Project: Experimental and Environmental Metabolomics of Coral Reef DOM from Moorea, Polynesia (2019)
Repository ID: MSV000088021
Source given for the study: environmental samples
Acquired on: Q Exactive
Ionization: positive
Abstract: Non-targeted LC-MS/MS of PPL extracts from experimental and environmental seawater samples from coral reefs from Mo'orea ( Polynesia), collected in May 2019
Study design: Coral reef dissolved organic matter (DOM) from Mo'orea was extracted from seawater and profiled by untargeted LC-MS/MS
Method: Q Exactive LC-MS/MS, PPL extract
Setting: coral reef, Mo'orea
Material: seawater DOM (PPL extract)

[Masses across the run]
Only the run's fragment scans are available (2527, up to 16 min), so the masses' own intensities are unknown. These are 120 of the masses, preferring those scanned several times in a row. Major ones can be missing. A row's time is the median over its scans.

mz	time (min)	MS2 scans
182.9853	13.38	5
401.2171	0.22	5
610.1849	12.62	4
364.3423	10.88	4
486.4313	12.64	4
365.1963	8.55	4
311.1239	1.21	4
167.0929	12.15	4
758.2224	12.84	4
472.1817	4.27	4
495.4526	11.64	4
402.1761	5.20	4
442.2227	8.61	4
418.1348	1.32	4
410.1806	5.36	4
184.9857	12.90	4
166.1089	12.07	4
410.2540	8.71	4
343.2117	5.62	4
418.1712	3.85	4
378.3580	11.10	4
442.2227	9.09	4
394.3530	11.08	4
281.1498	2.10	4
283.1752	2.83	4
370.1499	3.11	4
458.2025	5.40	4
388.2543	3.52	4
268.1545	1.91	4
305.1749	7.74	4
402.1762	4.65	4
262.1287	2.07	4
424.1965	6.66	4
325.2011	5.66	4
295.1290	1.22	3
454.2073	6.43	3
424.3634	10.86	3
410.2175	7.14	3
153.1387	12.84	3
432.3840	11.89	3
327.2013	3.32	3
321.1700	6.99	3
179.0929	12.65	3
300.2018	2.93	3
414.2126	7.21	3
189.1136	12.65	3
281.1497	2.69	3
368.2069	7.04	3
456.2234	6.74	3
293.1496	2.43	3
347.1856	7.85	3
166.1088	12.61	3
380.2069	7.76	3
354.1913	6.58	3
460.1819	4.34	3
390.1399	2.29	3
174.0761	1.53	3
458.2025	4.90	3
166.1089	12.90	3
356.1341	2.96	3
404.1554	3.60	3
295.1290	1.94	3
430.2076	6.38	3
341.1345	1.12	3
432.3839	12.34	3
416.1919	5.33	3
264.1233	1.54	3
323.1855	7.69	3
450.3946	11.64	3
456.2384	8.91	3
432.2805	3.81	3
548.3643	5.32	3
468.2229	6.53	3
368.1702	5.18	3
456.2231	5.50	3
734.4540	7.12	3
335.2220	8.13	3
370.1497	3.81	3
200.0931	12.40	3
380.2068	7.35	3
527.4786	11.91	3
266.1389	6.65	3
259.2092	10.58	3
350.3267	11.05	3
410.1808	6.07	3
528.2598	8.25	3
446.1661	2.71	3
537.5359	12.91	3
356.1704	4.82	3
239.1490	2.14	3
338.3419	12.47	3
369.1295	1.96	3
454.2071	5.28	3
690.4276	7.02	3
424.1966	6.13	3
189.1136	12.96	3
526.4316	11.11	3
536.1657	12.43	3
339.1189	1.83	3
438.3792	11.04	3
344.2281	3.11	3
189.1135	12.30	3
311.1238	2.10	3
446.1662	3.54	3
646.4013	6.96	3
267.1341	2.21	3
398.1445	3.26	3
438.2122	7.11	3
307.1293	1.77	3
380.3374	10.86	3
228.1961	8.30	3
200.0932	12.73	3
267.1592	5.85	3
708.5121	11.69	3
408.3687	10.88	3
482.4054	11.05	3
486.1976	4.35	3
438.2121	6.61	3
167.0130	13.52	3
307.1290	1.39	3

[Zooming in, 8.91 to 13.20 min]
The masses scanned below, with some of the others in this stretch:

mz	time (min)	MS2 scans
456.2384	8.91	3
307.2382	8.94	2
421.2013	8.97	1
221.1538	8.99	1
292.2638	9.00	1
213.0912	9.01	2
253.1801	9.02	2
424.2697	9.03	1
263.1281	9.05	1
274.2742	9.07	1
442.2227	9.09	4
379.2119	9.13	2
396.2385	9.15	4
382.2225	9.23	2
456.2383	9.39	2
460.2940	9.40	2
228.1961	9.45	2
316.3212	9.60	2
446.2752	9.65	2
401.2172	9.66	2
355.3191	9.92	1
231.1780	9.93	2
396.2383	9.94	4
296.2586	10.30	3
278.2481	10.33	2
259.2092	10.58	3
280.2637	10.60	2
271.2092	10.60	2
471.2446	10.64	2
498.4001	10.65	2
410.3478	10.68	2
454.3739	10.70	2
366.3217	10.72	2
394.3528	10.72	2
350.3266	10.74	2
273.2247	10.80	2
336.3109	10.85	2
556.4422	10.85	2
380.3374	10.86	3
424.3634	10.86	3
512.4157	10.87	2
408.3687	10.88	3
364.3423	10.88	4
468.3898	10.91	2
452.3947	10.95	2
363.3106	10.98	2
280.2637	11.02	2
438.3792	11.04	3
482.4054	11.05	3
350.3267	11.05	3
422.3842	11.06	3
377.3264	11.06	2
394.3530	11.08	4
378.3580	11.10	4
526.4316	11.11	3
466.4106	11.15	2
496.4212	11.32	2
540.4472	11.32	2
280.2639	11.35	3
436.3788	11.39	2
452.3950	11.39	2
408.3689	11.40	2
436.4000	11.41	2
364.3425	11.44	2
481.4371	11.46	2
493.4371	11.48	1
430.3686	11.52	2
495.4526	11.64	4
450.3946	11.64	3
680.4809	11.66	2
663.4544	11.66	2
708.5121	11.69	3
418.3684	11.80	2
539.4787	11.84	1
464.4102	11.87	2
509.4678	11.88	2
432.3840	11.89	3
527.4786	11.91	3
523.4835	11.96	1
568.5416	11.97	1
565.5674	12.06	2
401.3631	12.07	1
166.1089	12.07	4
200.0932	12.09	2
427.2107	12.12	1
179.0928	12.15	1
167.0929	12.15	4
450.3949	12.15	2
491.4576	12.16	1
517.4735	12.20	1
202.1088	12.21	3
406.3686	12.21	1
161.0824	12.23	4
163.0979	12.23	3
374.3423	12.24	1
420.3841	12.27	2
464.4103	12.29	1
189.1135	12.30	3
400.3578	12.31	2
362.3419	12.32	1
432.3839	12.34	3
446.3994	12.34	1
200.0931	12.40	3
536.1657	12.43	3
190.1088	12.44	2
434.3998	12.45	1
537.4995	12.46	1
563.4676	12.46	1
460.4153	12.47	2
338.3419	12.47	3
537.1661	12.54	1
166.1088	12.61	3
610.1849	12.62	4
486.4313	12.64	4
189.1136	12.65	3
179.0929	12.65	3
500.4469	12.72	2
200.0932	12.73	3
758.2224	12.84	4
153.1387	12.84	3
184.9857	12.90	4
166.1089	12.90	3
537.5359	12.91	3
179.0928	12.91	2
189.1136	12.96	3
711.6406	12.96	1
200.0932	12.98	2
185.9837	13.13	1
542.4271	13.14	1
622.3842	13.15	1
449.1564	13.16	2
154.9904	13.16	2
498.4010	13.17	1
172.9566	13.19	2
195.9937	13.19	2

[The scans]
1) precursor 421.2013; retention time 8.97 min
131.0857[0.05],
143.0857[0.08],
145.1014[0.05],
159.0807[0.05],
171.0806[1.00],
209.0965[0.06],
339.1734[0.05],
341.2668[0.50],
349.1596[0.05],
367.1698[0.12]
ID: Ion formula probably C26H29O5+.
Peak formulas, by exact mass: 131.0857: C10H11+; 143.0857: C11H11+; 145.1014: C11H13+; 159.0807: C11H11O+; 171.0806: C12H11O+; 209.0965: C15H13O+; 349.1596: C26H21O+; 367.1698: C26H23O2+ (loss of 3 H2O)

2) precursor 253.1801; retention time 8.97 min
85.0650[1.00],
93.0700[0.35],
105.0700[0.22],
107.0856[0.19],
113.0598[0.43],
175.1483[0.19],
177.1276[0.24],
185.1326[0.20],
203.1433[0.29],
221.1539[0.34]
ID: Likely formula C15H24O3 ([M+H]+, ion C15H25O3+).
Peak formulas, by exact mass: 85.0650: C5H9O+; 93.0700: C7H9+; 105.0700: C8H9+; 107.0856: C8H11+; 113.0598: C6H9O2+; 175.1483: C13H19+ (loss of C2H6O3); 177.1276: C12H17O+ (loss of C3H8O2); 185.1326: C14H17+; 203.1433: C14H19O+; 221.1539: C14H21O2+ (loss of CH4O)

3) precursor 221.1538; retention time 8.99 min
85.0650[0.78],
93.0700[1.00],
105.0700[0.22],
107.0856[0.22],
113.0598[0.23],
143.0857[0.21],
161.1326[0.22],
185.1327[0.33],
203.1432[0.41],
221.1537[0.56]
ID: Ion formula C14H21O2+; adduct and structure open.
Peak formulas, by exact mass: 85.0650: C5H9O+; 93.0700: C7H9+; 105.0700: C8H9+; 107.0856: C8H11+; 113.0598: C6H9O2+; 143.0857: C11H11+; 161.1326: C12H17+ (loss of C2H4O2); 185.1327: C14H17+ (loss of 2 H2O); 203.1432: C14H19O+ (loss of H2O); 221.1537: precursor

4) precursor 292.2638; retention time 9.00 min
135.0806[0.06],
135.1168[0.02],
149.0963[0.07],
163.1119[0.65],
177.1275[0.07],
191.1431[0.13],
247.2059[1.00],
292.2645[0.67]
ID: Ion formula C19H34NO+; adduct and structure open. Likely class: Benzene and substituted derivatives.
Peak formulas, by exact mass: 135.0806: C9H11O+; 149.0963: C10H13O+; 163.1119: C11H15O+; 177.1275: C12H17O+; 191.1431: C13H19O+; 247.2059: C17H27O+ (loss of C2H7N); 292.2645: precursor

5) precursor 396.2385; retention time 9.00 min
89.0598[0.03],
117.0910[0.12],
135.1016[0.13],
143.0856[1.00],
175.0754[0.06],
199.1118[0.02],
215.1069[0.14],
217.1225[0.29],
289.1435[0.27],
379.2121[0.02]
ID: Likely formula C21H30O6 ([M+NH4]+, ion C21H34NO6+).
Peak formulas, by exact mass: 117.0910: C6H13O2+; 135.1016: C6H15O3+; 143.0856: C11H11+; 175.0754: C11H11O2+; 215.1069: C14H15O2+; 217.1225: C14H17O2+

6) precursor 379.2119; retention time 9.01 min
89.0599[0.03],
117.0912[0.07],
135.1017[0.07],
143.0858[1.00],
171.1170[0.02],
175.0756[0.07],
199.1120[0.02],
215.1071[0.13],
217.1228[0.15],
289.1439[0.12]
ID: Likely formula C21H30O6 ([M+H]+, ion C21H31O6+).
Peak formulas, by exact mass: 117.0912: C6H13O2+; 135.1017: C6H15O3+; 143.0858: C11H11+; 175.0756: C11H11O2+; 215.1071: C14H15O2+; 217.1228: C14H17O2+; 289.1439: C17H21O4+ (loss of C4H10O2)

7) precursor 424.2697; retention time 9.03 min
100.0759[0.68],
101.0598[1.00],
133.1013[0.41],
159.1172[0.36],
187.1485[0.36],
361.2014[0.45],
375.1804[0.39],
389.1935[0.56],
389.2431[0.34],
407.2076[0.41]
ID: Ion formula C23H38NO6+; adduct and structure open.
Peak formulas, by exact mass: 101.0598: C5H9O2+; 133.1013: C10H13+; 159.1172: C12H15+; 187.1485: C14H19+; 361.2014: C21H29O5+

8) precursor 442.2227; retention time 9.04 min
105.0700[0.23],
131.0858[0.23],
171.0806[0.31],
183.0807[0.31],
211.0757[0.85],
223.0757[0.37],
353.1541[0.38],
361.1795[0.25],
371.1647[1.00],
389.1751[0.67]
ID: Likely formula C25H28O6 ([M+NH4]+, ion C25H32NO6+).
Peak formulas, by exact mass: 105.0700: C8H9+; 131.0858: C10H11+; 171.0806: C12H11O+; 183.0807: C13H11O+; 211.0757: C14H11O2+; 223.0757: C15H11O2+; 353.1541: C25H21O2+; 361.1795: C24H25O3+; 371.1647: C25H23O3+; 389.1751: C25H25O4+ (loss of 2 H2O + NH3)

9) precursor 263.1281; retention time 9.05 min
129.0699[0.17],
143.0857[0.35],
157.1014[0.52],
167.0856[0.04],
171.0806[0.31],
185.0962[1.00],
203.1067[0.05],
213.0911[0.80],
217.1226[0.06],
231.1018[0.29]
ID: Ion formula C15H19O4+; adduct and structure open.
Peak formulas, by exact mass: 129.0699: C10H9+; 143.0857: C11H11+; 157.1014: C12H13+; 167.0856: C13H11+; 171.0806: C12H11O+ (loss of C3H8O3); 185.0962: C13H13O+ (loss of C2H6O3); 203.1067: C13H15O2+ (loss of C2H4O2); 213.0911: C14H13O2+; 217.1226: C14H17O2+ (loss of CH2O2); 231.1018: C14H15O3+ (loss of CH4O)

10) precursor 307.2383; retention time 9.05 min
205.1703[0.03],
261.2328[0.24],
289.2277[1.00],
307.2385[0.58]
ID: Ion formula C18H31N2O2+; adduct and structure open.
Peak formulas, by exact mass: 261.2328: C17H29N2+ (loss of CH2O2); 289.2277: C18H29N2O+ (loss of H2O); 307.2385: precursor

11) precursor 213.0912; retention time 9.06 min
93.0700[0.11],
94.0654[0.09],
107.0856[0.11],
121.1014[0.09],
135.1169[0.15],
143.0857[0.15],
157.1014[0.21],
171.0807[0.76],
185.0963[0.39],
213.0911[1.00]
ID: Ion formula C14H13O2+; adduct and structure open.
Peak formulas, by exact mass: 93.0700: C7H9+; 143.0857: C11H11+ (loss of C3H2O2); 157.1014: C12H13+ (loss of C2O2); 171.0807: C12H11O+ (loss of C2H2O); 185.0963: C13H13O+ (loss of CO); 213.0911: precursor

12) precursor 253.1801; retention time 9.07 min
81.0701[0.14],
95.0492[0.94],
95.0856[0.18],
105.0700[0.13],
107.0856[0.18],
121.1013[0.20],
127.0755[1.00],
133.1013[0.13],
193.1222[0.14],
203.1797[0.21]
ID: Likely formula C15H24O3 ([M+H]+, ion C15H25O3+).
Peak formulas, by exact mass: 81.0701: C6H9+; 95.0492: C6H7O+; 95.0856: C7H11+; 105.0700: C8H9+; 107.0856: C8H11+; 121.1013: C9H13+; 127.0755: C7H11O2+; 133.1013: C10H13+; 193.1222: C12H17O2+ (loss of C3H8O)

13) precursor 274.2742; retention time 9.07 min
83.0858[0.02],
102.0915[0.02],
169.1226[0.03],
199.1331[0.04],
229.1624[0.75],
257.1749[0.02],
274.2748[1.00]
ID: Ion formula C16H36NO2+; adduct and structure open. A better scan would help confirm this.

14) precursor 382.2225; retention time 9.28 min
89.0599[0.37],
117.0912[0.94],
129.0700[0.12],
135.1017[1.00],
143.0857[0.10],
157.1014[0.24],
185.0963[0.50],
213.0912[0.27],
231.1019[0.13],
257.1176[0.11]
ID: Likely formula C20H28O6 ([M+NH4]+, ion C20H32NO6+).
Peak formulas, by exact mass: 89.0599: C4H9O2+; 117.0912: C6H13O2+; 129.0700: C10H9+; 135.1017: C6H15O3+; 143.0857: C11H11+; 157.1014: C12H13+; 185.0963: C13H13O+

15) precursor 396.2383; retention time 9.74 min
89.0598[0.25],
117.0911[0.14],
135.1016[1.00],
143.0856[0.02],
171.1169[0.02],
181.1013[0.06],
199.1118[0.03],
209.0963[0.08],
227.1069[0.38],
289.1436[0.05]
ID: Likely formula C21H30O6 ([M+NH4]+, ion C21H34NO6+).
Peak formulas, by exact mass: 117.0911: C6H13O2+; 135.1016: C6H15O3+; 181.1013: C14H13+; 209.0963: C15H13O+

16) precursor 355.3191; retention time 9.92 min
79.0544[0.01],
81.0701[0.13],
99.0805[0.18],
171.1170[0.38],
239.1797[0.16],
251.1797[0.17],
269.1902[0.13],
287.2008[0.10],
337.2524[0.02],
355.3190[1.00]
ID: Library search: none. Formula: undetermined. Small ions: 99.0805 C6H11O+, 81.0701 C6H9+.

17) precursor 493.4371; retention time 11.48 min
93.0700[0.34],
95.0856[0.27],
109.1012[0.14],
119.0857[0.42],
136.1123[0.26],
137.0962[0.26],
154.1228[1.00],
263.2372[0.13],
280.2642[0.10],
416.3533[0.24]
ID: Ion formula probably C30H57N2O3+. Another ion of the same compound would help confirm this.
Peak formulas, by exact mass: 93.0700: C7H9+; 95.0856: C7H11+; 109.1012: C8H13+; 119.0857: C9H11+; 136.1123: C9H14N+; 137.0962: C9H13O+; 154.1228: C9H16NO+; 263.2372: C18H31O+; 280.2642: C18H34NO+; 416.3533: C27H46NO2+

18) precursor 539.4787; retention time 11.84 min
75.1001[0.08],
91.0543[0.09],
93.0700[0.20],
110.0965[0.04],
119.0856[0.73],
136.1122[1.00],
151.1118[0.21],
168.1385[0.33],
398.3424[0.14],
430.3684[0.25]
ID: Likely formula C32H59NO4 ([M+NH4]+, ion C32H63N2O4+). A better scan would help confirm this.
Peak formulas, by exact mass: 91.0543: C7H7+; 93.0700: C7H9+; 110.0965: C7H12N+; 119.0856: C9H11+; 136.1122: C9H14N+; 151.1118: C10H15O+; 168.1385: C10H18NO+

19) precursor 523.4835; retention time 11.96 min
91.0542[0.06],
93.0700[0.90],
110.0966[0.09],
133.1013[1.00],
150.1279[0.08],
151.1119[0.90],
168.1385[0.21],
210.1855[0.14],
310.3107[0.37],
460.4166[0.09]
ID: Ion formula probably C32H63N2O3+. Another ion of the same compound would help confirm this.
Peak formulas, by exact mass: 91.0542: C7H7+; 93.0700: C7H9+; 110.0966: C7H12N+; 133.1013: C10H13+; 150.1279: C10H16N+; 151.1119: C10H15O+; 168.1385: C10H18NO+; 210.1855: C13H24NO+; 310.3107: C20H40NO+; 460.4166: C30H54NO2+

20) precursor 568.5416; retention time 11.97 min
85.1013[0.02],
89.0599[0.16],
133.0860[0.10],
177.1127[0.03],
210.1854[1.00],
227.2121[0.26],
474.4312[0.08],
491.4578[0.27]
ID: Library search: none. Tentative formulas, best first: C34H70N3O3+ 0.49. Small ions: 133.0860 C6H13O3+, 89.0599 C4H9O2+.

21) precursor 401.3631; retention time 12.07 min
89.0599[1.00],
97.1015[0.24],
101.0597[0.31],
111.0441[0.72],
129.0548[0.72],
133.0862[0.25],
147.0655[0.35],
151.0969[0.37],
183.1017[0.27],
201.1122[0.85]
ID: Likely formula C24H48O4 ([M+H]+, ion C24H49O4+). Likely class: Organooxygen compounds. A better scan would help confirm this.
Peak formulas, by exact mass: 97.1015: C7H13+; 101.0597: C5H9O2+; 111.0441: C6H7O2+; 129.0548: C6H9O3+; 147.0655: C6H11O4+; 151.0969: C6H15O4+
Ranked candidates for C24H48O4 [M+H]+: 2-[2-[2-[(Z)-octadec-9-enoxy]ethoxy]ethoxy]ethanol, CCCCCCCCC=CCCCCCCCCOCCOCCOCCO 43%; something else 57%

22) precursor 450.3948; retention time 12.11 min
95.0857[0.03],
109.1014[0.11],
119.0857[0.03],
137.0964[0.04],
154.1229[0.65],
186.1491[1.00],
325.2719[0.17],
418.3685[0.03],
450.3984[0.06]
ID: Likely formula C28H51NO3 ([M+H]+, ion C28H52NO3+). Likely class: Fatty Acyls.
Peak formulas, by exact mass: 109.1014: C8H13+; 137.0964: C9H13O+; 154.1229: C9H16NO+; 186.1491: C10H20NO2+; 450.3984: precursor
Ranked candidates for C28H51NO3 [M+H]+: CCCCCCCCC=CCCCCCCCC(=O)NCC1(CC(=O)OC)CCCCC1 (in silico) 15%; something else 85%

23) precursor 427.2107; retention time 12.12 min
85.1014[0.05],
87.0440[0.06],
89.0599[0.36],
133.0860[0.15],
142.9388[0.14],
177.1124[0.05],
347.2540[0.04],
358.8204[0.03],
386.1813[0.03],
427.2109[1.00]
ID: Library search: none. Formula: undetermined. Mass differences fit SO3 to 347.2540. Small ions: 133.0860 C6H13O3+, 89.0599 C4H9O2+, 87.0440 C4H7O2+, 85.1014 C6H13+.

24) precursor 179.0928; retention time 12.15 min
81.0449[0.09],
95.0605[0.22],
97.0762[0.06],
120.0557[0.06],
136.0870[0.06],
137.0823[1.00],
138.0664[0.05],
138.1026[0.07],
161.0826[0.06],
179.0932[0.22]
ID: Ion formula C8H11N4O+; adduct and structure open.
Peak formulas, by exact mass: 81.0449: C4H5N2+ (loss of C4H6N2O); 95.0605: C5H7N2+ (loss of C3H4N2O); 97.0762: C5H9N2+ (loss of C3H2N2O); 120.0557: C6H6N3+ (loss of C2H5NO); 136.0870: C7H10N3+ (loss of HNCO); 137.0823: C6H9N4+ (loss of C2H2O); 138.0664: C6H8N3O+ (loss of C2H3N); 161.0826: C8H9N4+ (loss of H2O); 179.0932: precursor

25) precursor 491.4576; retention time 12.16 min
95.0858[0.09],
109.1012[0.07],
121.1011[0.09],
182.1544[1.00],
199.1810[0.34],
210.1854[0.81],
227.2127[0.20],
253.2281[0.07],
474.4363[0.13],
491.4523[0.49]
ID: Ion formula probably C31H59N2O2+.
Peak formulas, by exact mass: 95.0858: C7H11+; 109.1012: C8H13+; 121.1011: C9H13+; 182.1544: C11H20NO+; 199.1810: C11H23N2O+; 210.1854: C13H24NO+; 227.2127: C13H27N2O+; 253.2281: C15H29N2O+; 491.4523: precursor

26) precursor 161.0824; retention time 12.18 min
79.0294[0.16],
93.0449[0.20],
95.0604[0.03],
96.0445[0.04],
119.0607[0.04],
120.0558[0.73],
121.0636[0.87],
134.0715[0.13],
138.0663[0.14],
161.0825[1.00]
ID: Ion formula C8H9N4+; adduct and structure open.
Peak formulas, by exact mass: 79.0294: C4H3N2+ (loss of C4H6N2); 93.0449: C5H5N2+ (loss of C3H4N2); 119.0607: C7H7N2+ (loss of CH2N2); 120.0558: C6H6N3+ (loss of C2H3N); 121.0636: C6H7N3+•; 134.0715: C7H8N3+ (loss of HCN); 161.0825: precursor

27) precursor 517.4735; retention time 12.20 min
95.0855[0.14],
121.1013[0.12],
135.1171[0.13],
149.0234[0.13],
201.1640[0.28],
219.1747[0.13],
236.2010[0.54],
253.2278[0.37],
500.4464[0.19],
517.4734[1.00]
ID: Ion formula probably C33H61N2O2+.
Peak formulas, by exact mass: 95.0855: C7H11+; 121.1013: C9H13+; 135.1171: C10H15+; 201.1640: C15H21+; 219.1747: C15H23O+; 236.2010: C15H26NO+; 253.2278: C15H29N2O+; 500.4464: C33H58NO2+ (loss of NH3); 517.4734: precursor

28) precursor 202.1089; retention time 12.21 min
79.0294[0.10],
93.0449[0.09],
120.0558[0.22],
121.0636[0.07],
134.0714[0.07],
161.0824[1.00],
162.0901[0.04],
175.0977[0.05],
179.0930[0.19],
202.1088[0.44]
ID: Ion formula C10H12N5+; adduct and structure open.
Peak formulas, by exact mass: 79.0294: C4H3N2+; 93.0449: C5H5N2+; 120.0558: C6H6N3+ (loss of C4H6N2); 134.0714: C7H8N3+ (loss of C3H4N2); 161.0824: C8H9N4+ (loss of C2H3N); 175.0977: C9H11N4+ (loss of HCN); 202.1088: precursor

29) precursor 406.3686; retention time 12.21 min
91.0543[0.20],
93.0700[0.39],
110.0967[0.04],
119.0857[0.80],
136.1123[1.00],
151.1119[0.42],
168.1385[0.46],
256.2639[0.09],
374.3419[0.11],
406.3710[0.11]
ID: Ion formula C26H48NO2+; adduct and structure open.
Peak formulas, by exact mass: 91.0543: C7H7+; 93.0700: C7H9+; 110.0967: C7H12N+; 119.0857: C9H11+; 136.1123: C9H14N+; 151.1119: C10H15O+; 168.1385: C10H18NO+; 256.2639: C16H34NO+; 374.3419: C25H44NO+ (loss of CH4O); 406.3710: precursor

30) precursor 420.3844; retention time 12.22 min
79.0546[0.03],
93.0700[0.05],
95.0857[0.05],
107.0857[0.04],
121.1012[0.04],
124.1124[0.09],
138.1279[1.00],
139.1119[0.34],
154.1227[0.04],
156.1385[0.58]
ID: Ion formula C27H50NO2+; adduct and structure open.
Peak formulas, by exact mass: 93.0700: C7H9+; 95.0857: C7H11+; 107.0857: C8H11+; 124.1124: C8H14N+; 138.1279: C9H16N+; 139.1119: C9H15O+; 156.1385: C9H18NO+

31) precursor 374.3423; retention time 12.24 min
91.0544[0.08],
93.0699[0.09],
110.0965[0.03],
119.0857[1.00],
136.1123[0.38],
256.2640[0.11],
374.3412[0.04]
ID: Likely formula C25H43NO ([M+H]+, ion C25H44NO+).
Peak formulas, by exact mass: 91.0544: C7H7+; 93.0699: C7H9+; 119.0857: C9H11+; 136.1123: C9H14N+; 256.2640: C16H34NO+; 374.3412: precursor

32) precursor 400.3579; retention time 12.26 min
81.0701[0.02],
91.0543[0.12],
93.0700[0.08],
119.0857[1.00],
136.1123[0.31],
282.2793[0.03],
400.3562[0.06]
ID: Ion formula C27H46NO+; adduct and structure open.
Peak formulas, by exact mass: 91.0543: C7H7+; 93.0700: C7H9+; 119.0857: C9H11+; 136.1123: C9H14N+; 400.3562: precursor

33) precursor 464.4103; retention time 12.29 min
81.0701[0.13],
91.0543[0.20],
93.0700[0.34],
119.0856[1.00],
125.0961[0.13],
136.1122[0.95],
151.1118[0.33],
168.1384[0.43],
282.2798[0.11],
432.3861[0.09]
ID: Ion formula C29H54NO3+; adduct and structure open.
Peak formulas, by exact mass: 81.0701: C6H9+; 91.0543: C7H7+; 93.0700: C7H9+; 119.0856: C9H11+; 125.0961: C8H13O+; 136.1122: C9H14N+; 151.1118: C10H15O+; 168.1384: C10H18NO+; 282.2798: C18H36NO+

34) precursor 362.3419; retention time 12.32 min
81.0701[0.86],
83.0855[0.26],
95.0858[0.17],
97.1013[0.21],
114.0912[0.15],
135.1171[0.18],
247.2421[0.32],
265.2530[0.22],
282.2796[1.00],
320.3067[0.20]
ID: Likely formula C24H43NO ([M+H]+, ion C24H44NO+).
Peak formulas, by exact mass: 81.0701: C6H9+; 83.0855: C6H11+; 95.0858: C7H11+; 97.1013: C7H13+; 114.0912: C6H12NO+; 135.1171: C10H15+; 247.2421: C18H31+; 265.2530: C18H33O+ (loss of C6H11N); 282.2796: C18H36NO+ (loss of C6H8)

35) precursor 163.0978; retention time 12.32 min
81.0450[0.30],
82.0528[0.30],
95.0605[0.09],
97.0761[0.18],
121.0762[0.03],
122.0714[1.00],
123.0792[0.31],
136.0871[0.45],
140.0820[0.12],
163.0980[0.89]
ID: Ion formula C8H11N4+; adduct and structure open.
Peak formulas, by exact mass: 81.0450: C4H5N2+ (loss of C4H6N2); 95.0605: C5H7N2+ (loss of C3H4N2); 97.0761: C5H9N2+ (loss of C3H2N2); 122.0714: C6H8N3+ (loss of C2H3N); 123.0792: C6H9N3+•; 136.0871: C7H10N3+ (loss of HCN); 163.0980: precursor

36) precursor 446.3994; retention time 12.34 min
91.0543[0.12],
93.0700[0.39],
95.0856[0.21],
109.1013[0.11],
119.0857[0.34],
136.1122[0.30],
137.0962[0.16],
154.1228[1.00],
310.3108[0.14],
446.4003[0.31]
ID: Ion formula C29H52NO2+; adduct and structure open.
Peak formulas, by exact mass: 91.0543: C7H7+; 93.0700: C7H9+; 95.0856: C7H11+; 109.1013: C8H13+; 119.0857: C9H11+; 136.1122: C9H14N+; 137.0962: C9H13O+; 154.1228: C9H16NO+; 310.3108: C20H40NO+; 446.4003: precursor

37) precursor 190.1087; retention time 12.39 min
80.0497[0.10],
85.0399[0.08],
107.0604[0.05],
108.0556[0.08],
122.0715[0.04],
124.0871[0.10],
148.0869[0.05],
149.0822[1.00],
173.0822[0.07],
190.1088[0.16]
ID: Ion formula C9H12N5+; adduct and structure open.
Peak formulas, by exact mass: 80.0497: C5H6N+; 107.0604: C6H7N2+ (loss of C3H5N3); 108.0556: C5H6N3+ (loss of C4H6N2); 122.0715: C6H8N3+ (loss of C3H4N2); 124.0871: C6H10N3+ (loss of C3H2N2); 148.0869: C8H10N3+ (loss of CH2N2); 149.0822: C7H9N4+ (loss of C2H3N); 173.0822: C9H9N4+ (loss of NH3); 190.1088: precursor

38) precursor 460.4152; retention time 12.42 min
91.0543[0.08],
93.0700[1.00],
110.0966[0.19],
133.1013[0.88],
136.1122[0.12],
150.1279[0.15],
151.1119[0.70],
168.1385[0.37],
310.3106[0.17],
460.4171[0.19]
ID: Ion formula C30H54NO2+; adduct and structure open.
Peak formulas, by exact mass: 91.0543: C7H7+; 93.0700: C7H9+; 110.0966: C7H12N+; 133.1013: C10H13+; 136.1122: C9H14N+; 150.1279: C10H16N+; 151.1119: C10H15O+; 168.1385: C10H18NO+; 310.3106: C20H40NO+; 460.4171: precursor

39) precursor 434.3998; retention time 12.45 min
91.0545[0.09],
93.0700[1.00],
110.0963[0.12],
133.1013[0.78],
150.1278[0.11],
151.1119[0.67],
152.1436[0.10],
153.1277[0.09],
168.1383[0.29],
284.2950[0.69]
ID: Ion formula probably C28H52NO2+.
Peak formulas, by exact mass: 91.0545: C7H7+; 93.0700: C7H9+; 110.0963: C7H12N+; 133.1013: C10H13+; 150.1278: C10H16N+; 151.1119: C10H15O+; 152.1436: C10H18N+; 153.1277: C10H17O+; 168.1383: C10H18NO+; 284.2950: C18H38NO+

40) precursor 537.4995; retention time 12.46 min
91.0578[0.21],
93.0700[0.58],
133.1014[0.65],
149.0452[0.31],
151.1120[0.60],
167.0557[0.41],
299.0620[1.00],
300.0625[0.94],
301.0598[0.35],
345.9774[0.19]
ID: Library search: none. Formula: undetermined. Small ions: 151.1120 C10H15O+, 133.1014 C10H13+, 93.0700 C7H9+.

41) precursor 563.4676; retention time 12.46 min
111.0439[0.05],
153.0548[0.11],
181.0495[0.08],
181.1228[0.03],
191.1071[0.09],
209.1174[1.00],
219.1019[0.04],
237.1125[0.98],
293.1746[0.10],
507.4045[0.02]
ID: Ion formula C35H63O5+; adduct and structure open.
Peak formulas, by exact mass: 111.0439: C6H7O2+; 153.0548: C8H9O3+; 181.0495: C9H9O4+; 191.1071: C12H15O2+; 209.1174: C12H17O3+; 237.1125: C13H17O4+; 293.1746: C17H25O4+

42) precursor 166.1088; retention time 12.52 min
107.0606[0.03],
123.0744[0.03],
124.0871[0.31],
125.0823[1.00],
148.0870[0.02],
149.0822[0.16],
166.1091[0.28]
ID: Ion formula C7H12N5+; adduct and structure open.
Peak formulas, by exact mass: 124.0871: C6H10N3+ (loss of CH2N2); 125.0823: C5H9N4+ (loss of C2H3N); 149.0822: C7H9N4+ (loss of NH3); 166.1091: precursor

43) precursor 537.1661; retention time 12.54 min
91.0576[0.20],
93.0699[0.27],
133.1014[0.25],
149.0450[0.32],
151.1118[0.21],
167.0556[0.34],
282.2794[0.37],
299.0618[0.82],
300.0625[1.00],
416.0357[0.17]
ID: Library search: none. Formula: undetermined. Small ions: 151.1118 C10H15O+, 149.0450 C5H9O5+, 133.1014 C10H13+, 93.0699 C7H9+.

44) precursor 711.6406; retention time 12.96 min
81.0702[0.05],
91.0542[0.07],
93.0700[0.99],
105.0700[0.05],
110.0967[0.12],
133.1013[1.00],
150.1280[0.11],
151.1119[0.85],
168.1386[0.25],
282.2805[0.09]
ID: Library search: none. Tentative formulas, best first: C46H83N2O3+ 0.61. Top candidate: [M+H]+ of C46H82N2O3. If C46H83N2O3+: assigned ions: 168.1386 C10H18NO+, 151.1119 C10H15O+, 150.1280 C10H16N+, 133.1013 C10H13+, 110.0967 C7H12N+, 105.0700 C8H9+, 93.0700 C7H9+, 91.0542 C7H7+, 81.0702 C6H9+.

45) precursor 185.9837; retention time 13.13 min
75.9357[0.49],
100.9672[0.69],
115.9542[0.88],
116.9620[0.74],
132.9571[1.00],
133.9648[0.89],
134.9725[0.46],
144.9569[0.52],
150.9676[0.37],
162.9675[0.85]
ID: Reads as inorganic or metal-containing ion.

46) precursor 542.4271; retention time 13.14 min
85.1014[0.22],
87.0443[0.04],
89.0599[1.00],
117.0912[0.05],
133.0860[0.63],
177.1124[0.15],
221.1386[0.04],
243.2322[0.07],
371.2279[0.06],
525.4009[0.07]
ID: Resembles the [M+NH4]+ spectrum of Polidocanol (CCCCCCCCCCCCOCCOCCOCCOCCOCCOCCOCCOCCOCCO, m/z 600.4681); the precursor differs by -C3H6O. Likely C27H56O9, observed as [M+NH4]+. The link is tentative.
Peak formulas, by exact mass: 85.1014: C6H13+; 87.0443: C4H7O2+; 89.0599: C4H9O2+; 117.0912: C6H13O2+; 133.0860: C6H13O3+; 177.1124: C8H17O4+; 221.1386: C10H21O5+; 243.2322: C15H31O2+; 371.2279: C16H35O9+; 525.4009: C27H57O9+ (loss of NH3)

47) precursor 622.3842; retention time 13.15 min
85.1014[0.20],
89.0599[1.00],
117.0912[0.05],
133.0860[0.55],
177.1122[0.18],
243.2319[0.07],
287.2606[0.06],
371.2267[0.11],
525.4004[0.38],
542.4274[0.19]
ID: Likely formula C27H56O12S ([M+NH4]+, ion C27H60NO12S+). Likely class: Organic sulfuric acids and derivatives.
Peak formulas, by exact mass: 85.1014: C6H13+; 89.0599: C4H9O2+; 117.0912: C6H13O2+; 133.0860: C6H13O3+; 177.1122: C8H17O4+; 243.2319: C15H31O2+; 525.4004: C27H57O9+ (loss of H3NO3S)
Ranked candidates for C27H56O12S [M+NH4]+: CCCCCCCCCCCOCCOCCOCCOCCOCCOCCOCCOCCOS(=O)(=O)O (in silico) 16%; something else 84%

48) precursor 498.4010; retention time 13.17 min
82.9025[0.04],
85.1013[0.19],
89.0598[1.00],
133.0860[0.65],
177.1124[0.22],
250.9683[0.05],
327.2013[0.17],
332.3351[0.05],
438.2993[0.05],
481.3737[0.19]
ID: [M+NH4]+ of C25H52O8; a weak lead is CCCCCCCCCCCOCCOCCOCCOCCOCCOCCOCCO or something close to it. Likely class: Organooxygen compounds.
Peak formulas, by exact mass: 85.1013: C6H13+; 89.0598: C4H9O2+; 133.0860: C6H13O3+; 177.1124: C8H17O4+; 327.2013: C14H31O8+; 481.3737: C25H53O8+ (loss of NH3)
Ranked candidates for C25H52O8 [M+NH4]+: CCCCCCCCCCCOCCOCCOCCOCCOCCOCCOCCO 33%; something else 67%

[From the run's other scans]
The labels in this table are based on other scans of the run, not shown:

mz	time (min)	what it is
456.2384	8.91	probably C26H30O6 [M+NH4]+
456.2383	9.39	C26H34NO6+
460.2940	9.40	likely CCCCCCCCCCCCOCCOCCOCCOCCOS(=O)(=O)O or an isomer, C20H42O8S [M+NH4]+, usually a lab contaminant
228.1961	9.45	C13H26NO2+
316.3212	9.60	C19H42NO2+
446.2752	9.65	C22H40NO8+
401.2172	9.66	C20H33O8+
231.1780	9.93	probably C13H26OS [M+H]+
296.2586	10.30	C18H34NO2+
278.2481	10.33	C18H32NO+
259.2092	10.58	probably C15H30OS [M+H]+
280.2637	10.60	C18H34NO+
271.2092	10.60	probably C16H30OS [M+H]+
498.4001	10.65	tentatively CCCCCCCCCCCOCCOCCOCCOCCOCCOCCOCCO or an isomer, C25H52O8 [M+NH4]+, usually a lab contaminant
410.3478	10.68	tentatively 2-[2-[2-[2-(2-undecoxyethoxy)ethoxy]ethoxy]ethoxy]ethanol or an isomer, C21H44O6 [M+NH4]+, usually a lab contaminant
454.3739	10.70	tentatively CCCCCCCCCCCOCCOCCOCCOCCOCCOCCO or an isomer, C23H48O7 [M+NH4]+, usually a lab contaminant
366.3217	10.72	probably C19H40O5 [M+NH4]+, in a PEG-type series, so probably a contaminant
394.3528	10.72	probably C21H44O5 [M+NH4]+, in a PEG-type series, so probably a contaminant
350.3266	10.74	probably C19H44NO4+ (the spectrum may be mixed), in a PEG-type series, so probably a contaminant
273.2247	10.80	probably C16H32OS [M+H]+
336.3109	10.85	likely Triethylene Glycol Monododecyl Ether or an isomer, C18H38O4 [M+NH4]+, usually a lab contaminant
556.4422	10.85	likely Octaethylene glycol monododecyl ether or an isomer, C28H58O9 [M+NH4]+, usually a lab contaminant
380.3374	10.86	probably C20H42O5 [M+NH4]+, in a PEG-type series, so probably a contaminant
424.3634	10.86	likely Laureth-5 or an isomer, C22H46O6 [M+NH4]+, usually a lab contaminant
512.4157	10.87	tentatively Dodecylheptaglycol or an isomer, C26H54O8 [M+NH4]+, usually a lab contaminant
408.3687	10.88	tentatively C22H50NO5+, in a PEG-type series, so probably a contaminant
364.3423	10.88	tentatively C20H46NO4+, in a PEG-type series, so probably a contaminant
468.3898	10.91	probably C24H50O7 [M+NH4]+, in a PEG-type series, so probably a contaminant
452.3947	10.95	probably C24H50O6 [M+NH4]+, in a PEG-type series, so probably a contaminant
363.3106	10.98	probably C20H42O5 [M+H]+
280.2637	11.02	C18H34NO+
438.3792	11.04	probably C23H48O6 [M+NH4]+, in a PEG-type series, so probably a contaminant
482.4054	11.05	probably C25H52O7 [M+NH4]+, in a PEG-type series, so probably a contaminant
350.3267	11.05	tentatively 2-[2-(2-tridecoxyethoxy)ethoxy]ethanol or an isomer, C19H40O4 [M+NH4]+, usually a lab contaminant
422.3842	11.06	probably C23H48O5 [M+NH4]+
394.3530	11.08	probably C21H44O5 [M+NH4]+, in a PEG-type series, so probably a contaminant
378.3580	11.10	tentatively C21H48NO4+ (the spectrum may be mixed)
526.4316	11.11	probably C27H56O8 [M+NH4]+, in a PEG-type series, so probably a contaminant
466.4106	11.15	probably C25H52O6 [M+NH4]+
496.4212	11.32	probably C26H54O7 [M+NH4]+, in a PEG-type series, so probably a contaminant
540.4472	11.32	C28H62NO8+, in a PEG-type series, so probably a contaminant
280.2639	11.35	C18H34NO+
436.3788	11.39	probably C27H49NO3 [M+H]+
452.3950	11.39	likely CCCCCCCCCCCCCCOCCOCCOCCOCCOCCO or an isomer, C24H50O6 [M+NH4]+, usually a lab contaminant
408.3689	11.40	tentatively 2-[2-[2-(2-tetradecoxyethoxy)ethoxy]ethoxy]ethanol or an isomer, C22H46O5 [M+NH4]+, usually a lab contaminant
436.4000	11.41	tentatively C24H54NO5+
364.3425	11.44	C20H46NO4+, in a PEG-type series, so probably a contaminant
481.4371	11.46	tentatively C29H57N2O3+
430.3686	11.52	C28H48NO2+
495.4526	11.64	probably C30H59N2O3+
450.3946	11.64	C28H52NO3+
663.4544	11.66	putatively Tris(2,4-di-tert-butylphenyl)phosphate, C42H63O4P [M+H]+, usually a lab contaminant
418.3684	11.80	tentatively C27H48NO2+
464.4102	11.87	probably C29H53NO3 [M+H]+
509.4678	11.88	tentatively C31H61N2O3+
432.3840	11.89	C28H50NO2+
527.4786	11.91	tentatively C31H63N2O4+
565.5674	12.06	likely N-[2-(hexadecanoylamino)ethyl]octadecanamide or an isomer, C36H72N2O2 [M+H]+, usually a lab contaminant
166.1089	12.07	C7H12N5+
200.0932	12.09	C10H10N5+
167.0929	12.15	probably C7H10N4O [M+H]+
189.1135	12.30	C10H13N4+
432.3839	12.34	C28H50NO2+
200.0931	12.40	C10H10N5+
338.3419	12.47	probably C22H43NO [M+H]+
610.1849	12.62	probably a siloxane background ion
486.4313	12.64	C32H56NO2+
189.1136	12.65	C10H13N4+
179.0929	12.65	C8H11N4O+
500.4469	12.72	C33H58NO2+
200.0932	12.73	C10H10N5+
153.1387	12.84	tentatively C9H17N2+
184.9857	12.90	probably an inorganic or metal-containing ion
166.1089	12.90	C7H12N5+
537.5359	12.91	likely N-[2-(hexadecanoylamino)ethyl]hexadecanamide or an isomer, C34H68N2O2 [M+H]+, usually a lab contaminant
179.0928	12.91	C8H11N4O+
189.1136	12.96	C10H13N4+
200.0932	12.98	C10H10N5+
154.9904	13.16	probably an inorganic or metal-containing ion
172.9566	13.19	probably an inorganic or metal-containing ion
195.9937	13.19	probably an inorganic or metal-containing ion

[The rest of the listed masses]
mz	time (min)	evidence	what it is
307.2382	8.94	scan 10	C18H31N2O2+
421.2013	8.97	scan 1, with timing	probably [M+H-H2O]+ of the molecule that gives 456.2384 (C26H30O6)
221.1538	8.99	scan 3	C14H21O2+
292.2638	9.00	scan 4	C19H34NO+
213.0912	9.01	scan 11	C14H13O2+
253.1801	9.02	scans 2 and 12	probably C15H24O3 [M+H]+
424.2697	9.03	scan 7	C23H38NO6+
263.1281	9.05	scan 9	C15H19O4+
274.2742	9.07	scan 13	probably C16H36NO2+
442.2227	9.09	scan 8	probably C25H28O6 [M+NH4]+
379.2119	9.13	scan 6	probably C21H30O6 [M+H]+
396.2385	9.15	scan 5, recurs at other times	probably C21H30O6 [M+NH4]+ (perhaps background, or a peak's tail)
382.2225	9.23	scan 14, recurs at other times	probably C20H28O6 [M+NH4]+ (perhaps background, or a peak's tail)
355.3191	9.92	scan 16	unassigned
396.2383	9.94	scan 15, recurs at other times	probably C21H30O6 [M+NH4]+ (perhaps background, or a peak's tail)
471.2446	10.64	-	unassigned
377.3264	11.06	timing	probably [M+H]+ of the molecule that gives 394.3530 (C21H44O5), in a PEG-type series, so probably a contaminant
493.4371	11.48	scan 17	tentatively C30H57N2O3+
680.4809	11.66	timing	probably [M+NH4]+ of the molecule that gives 663.4544 (putatively Tris(2,4-di-tert-butylphenyl)phosphate), usually a lab contaminant
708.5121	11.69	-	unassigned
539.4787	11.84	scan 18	probably C32H59NO4 [M+NH4]+
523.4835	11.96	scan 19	tentatively C32H63N2O3+
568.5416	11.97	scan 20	unassigned
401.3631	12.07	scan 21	probably C24H48O4 [M+H]+
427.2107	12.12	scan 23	unassigned
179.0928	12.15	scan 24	C8H11N4O+
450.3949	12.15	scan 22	probably C28H51NO3 [M+H]+
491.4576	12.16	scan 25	tentatively C31H59N2O2+
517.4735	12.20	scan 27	tentatively C33H61N2O2+
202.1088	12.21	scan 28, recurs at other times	C10H12N5+ (perhaps background, or a peak's tail)
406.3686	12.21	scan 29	C26H48NO2+
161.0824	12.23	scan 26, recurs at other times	C8H9N4+ (perhaps background, or a peak's tail)
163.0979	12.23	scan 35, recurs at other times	C8H11N4+ (perhaps background, or a peak's tail)
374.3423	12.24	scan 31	probably C25H43NO [M+H]+
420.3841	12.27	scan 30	C27H50NO2+
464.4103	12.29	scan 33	C29H54NO3+
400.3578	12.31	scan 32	C27H46NO+
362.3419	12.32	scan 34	probably C24H43NO [M+H]+
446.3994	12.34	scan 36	C29H52NO2+
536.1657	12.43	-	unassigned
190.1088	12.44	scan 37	C9H12N5+
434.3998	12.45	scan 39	tentatively C28H52NO2+
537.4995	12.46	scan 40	unassigned
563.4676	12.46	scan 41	C35H63O5+
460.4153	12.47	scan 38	C30H54NO2+
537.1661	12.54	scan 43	unassigned
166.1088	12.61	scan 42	C7H12N5+
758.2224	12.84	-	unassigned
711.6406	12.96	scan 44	unassigned
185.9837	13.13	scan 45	probably an inorganic or metal-containing ion
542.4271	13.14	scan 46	probably C27H56O9 [M+NH4]+
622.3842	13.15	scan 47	probably C27H56O12S [M+NH4]+
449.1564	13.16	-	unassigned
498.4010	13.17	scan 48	tentatively CCCCCCCCCCCOCCOCCOCCOCCOCCOCCOCCO or an isomer, C25H52O8 [M+NH4]+, usually a lab contaminant

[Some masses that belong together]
- At 8.91 min, 2 masses probably come from one molecule, C26H30O6: 456.2384 [M+NH4]+ and 421.2013 [M+H-H2O]+.
- At 11.08 min, 2 masses probably come from one molecule, C21H44O5, in a PEG-type series, so probably a contaminant: 394.3530 [M+NH4]+ and 377.3264 [M+H]+.
- At 11.66 min, 2 masses probably come from one molecule, putatively Tris(2,4-di-tert-butylphenyl)phosphate (C42H63O4P), usually a lab contaminant: 663.4544 [M+H]+ and 680.4809 [M+NH4]+.